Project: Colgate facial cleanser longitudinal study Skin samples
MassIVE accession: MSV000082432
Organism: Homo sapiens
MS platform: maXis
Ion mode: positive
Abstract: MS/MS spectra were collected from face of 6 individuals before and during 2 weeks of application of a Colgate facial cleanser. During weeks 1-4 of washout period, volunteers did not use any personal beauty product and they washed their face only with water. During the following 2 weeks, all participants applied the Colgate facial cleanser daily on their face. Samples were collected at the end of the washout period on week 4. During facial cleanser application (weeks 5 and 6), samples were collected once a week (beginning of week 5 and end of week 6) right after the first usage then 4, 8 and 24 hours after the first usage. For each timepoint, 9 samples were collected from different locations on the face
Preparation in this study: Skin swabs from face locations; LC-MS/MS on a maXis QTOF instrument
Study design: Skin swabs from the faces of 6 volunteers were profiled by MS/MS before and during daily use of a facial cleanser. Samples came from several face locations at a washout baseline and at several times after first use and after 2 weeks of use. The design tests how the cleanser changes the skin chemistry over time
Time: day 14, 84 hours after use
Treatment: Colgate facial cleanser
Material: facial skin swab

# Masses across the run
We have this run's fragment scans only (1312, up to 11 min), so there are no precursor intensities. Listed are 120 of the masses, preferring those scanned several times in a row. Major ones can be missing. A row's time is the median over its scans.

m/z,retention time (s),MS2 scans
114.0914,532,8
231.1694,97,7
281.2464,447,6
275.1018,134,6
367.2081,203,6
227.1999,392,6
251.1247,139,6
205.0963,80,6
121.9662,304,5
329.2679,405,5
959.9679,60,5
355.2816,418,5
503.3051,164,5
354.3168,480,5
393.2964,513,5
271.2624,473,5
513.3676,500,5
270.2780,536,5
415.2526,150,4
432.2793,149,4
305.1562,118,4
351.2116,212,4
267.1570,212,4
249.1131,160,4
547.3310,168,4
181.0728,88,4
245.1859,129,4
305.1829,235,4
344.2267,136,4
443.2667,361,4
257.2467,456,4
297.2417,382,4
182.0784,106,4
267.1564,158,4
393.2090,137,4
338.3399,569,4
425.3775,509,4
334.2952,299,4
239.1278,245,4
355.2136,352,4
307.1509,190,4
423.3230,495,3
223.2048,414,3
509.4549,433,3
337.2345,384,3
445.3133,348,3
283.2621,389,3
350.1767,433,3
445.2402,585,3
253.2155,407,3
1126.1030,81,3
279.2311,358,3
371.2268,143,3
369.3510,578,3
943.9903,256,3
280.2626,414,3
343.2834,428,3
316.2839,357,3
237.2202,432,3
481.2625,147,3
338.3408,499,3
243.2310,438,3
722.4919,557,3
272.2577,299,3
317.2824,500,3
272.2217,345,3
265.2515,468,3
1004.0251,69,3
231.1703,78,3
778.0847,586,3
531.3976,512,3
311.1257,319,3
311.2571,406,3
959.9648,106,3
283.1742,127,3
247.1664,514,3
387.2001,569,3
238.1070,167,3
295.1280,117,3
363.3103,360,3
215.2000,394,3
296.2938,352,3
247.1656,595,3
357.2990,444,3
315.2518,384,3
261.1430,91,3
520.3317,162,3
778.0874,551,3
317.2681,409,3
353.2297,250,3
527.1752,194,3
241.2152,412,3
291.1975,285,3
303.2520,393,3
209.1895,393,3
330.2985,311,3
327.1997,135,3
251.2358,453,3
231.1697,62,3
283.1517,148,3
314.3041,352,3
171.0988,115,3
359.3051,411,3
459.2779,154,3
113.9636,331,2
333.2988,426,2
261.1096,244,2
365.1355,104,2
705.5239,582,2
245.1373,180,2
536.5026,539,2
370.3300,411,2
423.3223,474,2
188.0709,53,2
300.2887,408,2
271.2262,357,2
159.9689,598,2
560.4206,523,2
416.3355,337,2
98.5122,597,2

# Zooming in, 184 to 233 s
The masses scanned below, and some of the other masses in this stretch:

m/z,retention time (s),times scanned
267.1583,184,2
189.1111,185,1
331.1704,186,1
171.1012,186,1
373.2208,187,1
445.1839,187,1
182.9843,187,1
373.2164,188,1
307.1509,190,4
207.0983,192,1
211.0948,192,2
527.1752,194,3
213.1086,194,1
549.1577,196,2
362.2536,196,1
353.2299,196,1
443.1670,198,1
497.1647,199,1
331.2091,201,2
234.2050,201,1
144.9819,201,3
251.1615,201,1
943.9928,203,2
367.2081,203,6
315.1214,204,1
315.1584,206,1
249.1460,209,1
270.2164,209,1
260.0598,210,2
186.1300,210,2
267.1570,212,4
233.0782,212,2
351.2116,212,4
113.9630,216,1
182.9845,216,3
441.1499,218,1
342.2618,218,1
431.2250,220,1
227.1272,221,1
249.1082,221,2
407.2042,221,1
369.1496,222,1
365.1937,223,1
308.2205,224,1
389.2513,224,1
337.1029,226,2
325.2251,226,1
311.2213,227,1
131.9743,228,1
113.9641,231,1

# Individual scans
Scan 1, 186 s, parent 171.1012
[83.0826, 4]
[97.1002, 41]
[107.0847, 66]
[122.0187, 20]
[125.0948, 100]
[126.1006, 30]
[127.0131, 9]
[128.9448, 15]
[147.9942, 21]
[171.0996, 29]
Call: The ion is C9H15O3+.
Possible structures for C9H14O3 [M+H]+ (probability): 3-butyl-3-methyloxolane-2,5-dione, CCCCC1(C)CC(=O)OC1=O, p=0.05 | 3,3,4,4-tetramethyloxane-2,6-dione, CC1(C)CC(=O)OC(=O)C1(C)C, p=0.05 | 3-methyl-3-propyloxane-2,6-dione, CCCC1(C)CCC(=O)OC1=O, p=0.03 | none of these, p=0.87
Peaks: 97.1002 C7H13+ (C2H2O3 lost) | 107.0847 C8H11+ (CH2O2 + H2O lost) | 125.0948 C8H13O+ (CH2O2 lost) | 171.0996 precursor

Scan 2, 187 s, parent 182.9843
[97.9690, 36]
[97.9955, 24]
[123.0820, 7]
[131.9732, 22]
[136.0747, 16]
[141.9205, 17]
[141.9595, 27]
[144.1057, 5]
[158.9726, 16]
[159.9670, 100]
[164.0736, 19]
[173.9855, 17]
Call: Likely inorganic or metal-containing ion. This scan alone may not settle the call.

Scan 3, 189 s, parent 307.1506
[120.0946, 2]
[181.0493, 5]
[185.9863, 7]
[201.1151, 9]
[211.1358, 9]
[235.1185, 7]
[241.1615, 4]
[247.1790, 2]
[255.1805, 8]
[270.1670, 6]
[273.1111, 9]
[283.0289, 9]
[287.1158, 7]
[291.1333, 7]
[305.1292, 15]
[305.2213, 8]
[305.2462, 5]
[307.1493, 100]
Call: Tentative composition C15H24NaO5+. This scan alone may not settle the call.

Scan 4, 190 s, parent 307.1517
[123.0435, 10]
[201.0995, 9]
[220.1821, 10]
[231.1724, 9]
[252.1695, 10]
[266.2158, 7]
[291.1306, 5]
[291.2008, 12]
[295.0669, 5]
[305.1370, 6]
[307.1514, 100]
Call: Tentative composition C15H24NaO5+. This scan alone may not settle the call.

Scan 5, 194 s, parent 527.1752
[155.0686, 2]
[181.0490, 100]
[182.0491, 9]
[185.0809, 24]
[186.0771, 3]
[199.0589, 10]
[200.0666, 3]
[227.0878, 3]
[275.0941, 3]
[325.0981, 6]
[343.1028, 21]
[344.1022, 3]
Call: Tentatively COc1cc(C(=O)OCC2OC(Oc3cc(OC)c(OC)c(OC)c3)C(O)C(O)C2O)cc(OC)c1O or a related isomer (C24H30O13, [M+H]+). Likely class: Tannins.
Possible structures for C24H30O13 [M+H]+ (probability): COc1cc(C(=O)OCC2OC(Oc3cc(OC)c(OC)c(OC)c3)C(O)C(O)C2O)cc(OC)c1O, p=0.12 | COc1cc(OC)c(OC2OC(COC(=O)c3cc(OC)c(O)c(OC)c3)C(O)C(O)C2O)c(OC)c1 (in silico), p=0.04 | none of these, p=0.84
Peaks: 181.0490 C9H9O4+ | 185.0809 C9H13O4+ | 199.0589 C9H11O5+ | 343.1028 C15H19O9+

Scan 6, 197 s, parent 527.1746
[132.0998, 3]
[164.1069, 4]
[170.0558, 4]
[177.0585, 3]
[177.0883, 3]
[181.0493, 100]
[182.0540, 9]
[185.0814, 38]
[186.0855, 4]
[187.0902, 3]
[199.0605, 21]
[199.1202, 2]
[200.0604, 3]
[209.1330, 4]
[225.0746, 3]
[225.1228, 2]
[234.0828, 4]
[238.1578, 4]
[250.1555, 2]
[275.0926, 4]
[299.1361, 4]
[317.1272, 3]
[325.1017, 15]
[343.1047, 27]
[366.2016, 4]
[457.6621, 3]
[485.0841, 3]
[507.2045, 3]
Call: The ion is C24H31O13+.
Possible structures for C24H30O13 [M+H]+ (probability): COc1cc(C(=O)OCC2OC(Oc3cc(OC)c(OC)c(OC)c3)C(O)C(O)C2O)cc(OC)c1O, p=0.14 | none of these, p=0.86
Peaks: 181.0493 C9H9O4+ | 185.0814 C9H13O4+ | 199.0605 C9H11O5+ | 343.1047 C15H19O9+

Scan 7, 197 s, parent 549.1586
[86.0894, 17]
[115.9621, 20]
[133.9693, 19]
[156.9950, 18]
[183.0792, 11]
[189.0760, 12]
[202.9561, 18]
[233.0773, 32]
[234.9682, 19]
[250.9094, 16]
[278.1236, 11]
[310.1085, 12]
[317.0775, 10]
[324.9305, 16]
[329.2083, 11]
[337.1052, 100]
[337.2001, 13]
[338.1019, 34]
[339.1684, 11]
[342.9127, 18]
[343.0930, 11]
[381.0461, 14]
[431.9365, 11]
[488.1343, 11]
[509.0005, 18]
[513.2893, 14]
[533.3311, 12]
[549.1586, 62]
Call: Appears at about the same time as scan 5, and together they fit one molecule, C24H30O13, as [M+H]+ there and [M+Na]+ here. So this ion is probably C24H30NaO13+.

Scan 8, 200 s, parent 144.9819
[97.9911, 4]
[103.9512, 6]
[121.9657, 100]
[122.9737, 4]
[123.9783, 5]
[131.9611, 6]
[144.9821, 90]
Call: Likely inorganic or metal-containing ion.

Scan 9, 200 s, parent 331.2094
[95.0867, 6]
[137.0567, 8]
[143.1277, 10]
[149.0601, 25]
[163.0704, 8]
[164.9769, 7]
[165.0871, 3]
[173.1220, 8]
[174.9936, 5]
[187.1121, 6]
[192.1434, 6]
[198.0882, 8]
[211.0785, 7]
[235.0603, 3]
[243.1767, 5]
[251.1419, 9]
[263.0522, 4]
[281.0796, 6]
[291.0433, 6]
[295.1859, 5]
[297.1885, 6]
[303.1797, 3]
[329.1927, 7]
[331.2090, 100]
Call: Neutral losses: C2H4 to 303.1797. Small ions: 95.0867 C7H11+.

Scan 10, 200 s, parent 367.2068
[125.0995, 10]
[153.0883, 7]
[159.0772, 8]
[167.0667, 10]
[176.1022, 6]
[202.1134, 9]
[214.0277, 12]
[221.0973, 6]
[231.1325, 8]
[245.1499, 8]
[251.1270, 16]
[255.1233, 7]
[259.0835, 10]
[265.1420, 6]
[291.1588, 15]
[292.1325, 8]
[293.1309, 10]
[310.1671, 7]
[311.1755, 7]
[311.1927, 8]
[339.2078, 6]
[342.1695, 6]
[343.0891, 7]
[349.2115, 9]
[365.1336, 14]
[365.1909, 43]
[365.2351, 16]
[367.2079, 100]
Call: Tentative composition C18H32NaO6+. This scan alone may not settle the call.

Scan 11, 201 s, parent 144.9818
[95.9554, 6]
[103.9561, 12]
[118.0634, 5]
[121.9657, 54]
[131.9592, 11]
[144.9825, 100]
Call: Reads as iron adduct ion (FeC3H7NO2+).

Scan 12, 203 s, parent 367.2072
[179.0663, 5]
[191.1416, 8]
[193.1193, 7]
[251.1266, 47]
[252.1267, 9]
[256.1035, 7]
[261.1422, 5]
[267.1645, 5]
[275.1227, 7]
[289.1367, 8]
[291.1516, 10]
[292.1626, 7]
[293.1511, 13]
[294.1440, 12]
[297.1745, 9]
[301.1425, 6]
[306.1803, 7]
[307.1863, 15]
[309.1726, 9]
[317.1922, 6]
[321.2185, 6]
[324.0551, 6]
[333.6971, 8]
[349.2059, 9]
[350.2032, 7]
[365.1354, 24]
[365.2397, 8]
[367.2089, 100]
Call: Tentative composition C18H32NaO6+. This scan alone may not settle the call.

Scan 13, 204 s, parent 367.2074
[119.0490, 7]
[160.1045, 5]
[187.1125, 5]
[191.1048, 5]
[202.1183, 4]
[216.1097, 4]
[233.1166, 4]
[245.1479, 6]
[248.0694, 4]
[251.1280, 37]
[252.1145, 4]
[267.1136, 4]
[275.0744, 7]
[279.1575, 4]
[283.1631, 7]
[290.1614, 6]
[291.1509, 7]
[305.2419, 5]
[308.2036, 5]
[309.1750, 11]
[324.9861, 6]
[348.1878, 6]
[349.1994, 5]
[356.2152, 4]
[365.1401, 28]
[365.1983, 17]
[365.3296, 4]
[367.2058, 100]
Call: Tentative composition C18H32NaO6+. This scan alone may not settle the call.

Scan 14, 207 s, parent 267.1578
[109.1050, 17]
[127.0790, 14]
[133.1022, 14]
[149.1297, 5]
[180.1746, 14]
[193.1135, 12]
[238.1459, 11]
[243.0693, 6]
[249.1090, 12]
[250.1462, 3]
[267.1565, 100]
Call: The ion is C15H23O4+. This scan alone may not settle the call.

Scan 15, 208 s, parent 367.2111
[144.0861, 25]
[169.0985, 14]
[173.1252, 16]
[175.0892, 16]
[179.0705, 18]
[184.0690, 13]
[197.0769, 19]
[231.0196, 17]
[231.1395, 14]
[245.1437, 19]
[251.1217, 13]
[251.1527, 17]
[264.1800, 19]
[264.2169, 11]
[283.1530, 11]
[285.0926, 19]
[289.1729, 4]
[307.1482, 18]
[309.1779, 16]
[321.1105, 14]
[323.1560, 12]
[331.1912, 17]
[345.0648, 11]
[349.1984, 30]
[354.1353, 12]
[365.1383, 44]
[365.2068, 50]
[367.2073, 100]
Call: Tentative composition C18H32NaO6+. This scan alone may not settle the call. Some main peaks are unassigned, so the spectrum may be mixed.

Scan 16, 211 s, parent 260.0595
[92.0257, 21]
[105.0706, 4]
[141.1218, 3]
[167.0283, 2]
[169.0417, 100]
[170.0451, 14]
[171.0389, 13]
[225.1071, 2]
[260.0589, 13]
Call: No confident match or formula.

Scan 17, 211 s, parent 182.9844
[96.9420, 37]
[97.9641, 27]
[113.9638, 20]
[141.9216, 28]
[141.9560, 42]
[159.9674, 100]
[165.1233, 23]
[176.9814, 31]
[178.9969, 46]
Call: Likely inorganic or metal-containing ion. This scan alone may not settle the call.

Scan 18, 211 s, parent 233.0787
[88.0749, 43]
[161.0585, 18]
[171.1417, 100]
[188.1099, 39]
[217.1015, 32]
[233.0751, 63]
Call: Tentative composition C11H14NaO4+. This scan alone may not settle the call.

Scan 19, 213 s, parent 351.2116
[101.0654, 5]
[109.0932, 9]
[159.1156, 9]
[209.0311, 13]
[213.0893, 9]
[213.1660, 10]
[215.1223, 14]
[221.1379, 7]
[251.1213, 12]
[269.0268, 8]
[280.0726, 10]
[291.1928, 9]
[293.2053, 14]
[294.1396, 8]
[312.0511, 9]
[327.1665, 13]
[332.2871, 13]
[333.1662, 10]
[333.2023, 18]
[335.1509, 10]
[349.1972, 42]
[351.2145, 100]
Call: Neutral losses: H2O to 333.2023, C2H4O2 to 291.1928.

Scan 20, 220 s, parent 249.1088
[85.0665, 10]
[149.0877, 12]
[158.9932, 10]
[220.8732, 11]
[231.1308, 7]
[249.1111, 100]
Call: The ion is C12H18NaO4+. This scan alone may not settle the call.

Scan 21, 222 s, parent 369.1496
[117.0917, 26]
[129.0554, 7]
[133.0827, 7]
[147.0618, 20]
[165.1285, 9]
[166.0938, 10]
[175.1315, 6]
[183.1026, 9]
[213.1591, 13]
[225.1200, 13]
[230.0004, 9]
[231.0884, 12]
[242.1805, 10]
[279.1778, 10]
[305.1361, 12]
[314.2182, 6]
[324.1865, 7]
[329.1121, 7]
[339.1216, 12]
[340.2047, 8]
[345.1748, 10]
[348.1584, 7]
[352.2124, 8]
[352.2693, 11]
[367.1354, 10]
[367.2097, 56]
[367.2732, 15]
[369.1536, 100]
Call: Tentative composition C16H26NaO8+. This ion alone may not settle the call.

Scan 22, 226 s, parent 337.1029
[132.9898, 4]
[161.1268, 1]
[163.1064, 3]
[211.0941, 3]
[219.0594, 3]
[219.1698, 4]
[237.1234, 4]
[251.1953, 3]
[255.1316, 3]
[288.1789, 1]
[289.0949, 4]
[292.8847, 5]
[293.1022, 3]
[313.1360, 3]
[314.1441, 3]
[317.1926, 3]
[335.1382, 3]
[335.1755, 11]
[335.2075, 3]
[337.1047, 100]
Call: Tentative composition C18H18NaO5+. This ion alone may not settle the call.

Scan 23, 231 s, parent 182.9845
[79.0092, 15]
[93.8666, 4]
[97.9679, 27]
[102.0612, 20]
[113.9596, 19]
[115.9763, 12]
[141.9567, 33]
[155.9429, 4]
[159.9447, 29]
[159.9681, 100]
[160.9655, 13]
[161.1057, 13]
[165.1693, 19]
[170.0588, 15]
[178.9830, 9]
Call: Likely inorganic or metal-containing ion. This scan alone may not settle the call.

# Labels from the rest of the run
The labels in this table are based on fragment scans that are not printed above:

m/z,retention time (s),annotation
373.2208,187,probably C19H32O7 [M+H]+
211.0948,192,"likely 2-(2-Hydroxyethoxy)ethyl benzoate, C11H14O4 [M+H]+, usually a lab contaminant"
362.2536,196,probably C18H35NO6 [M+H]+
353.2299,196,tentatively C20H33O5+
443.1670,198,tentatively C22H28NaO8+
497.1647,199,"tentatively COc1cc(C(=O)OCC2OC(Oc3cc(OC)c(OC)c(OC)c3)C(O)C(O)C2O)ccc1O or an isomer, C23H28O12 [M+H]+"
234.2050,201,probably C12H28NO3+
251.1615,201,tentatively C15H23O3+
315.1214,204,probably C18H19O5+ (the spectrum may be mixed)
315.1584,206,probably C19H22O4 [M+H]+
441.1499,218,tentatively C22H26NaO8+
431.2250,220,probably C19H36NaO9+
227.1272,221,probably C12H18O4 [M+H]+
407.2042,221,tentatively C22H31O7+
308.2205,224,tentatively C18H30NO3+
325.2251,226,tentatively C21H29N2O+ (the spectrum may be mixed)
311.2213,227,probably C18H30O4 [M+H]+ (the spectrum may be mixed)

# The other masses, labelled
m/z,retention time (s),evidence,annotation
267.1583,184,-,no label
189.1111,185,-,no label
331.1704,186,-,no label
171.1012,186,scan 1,C9H15O3+
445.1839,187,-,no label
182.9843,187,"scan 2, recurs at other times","probably an inorganic or metal-containing ion (perhaps background, or a peak's tail)"
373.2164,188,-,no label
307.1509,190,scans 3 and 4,tentatively C15H24NaO5+
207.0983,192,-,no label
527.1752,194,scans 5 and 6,"tentatively COc1cc(C(=O)OCC2OC(Oc3cc(OC)c(OC)c(OC)c3)C(O)C(O)C2O)cc(OC)c1O or an isomer, C24H30O13 [M+H]+"
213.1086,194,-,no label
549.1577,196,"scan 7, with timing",probably [M+Na]+ of the molecule that gives 527.1752 (C24H30O13)
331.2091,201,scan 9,no label
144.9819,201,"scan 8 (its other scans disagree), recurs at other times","probably an inorganic or metal-containing ion (perhaps background, or a peak's tail)"
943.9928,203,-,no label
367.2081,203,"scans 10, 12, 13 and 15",tentatively C18H32NaO6+
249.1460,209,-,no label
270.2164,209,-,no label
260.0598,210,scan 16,no label
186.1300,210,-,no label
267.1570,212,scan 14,probably C15H23O4+
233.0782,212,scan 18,tentatively C11H14NaO4+
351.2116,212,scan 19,no label
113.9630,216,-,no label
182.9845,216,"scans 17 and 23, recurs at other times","probably an inorganic or metal-containing ion (perhaps background, or a peak's tail)"
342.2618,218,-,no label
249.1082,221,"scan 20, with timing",probably [M+Na]+ of the molecule that gives 227.1272 (C12H18O4)
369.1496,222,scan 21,tentatively C16H26NaO8+
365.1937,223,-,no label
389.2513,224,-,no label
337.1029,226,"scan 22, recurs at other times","tentatively C18H18NaO5+ (perhaps background, or a peak's tail)"
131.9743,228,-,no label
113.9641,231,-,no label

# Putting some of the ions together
- At 194 s, 2 masses probably come from one molecule, tentatively COc1cc(C(=O)OCC2OC(Oc3cc(OC)c(OC)c(OC)c3)C(O)C(O)C2O)cc(OC)c1O or an isomer (C24H30O13): 527.1752 [M+H]+ and 549.1577 [M+Na]+.
- At 221 s, 2 masses probably come from one molecule, C12H18O4: 227.1272 [M+H]+ and 249.1082 [M+Na]+.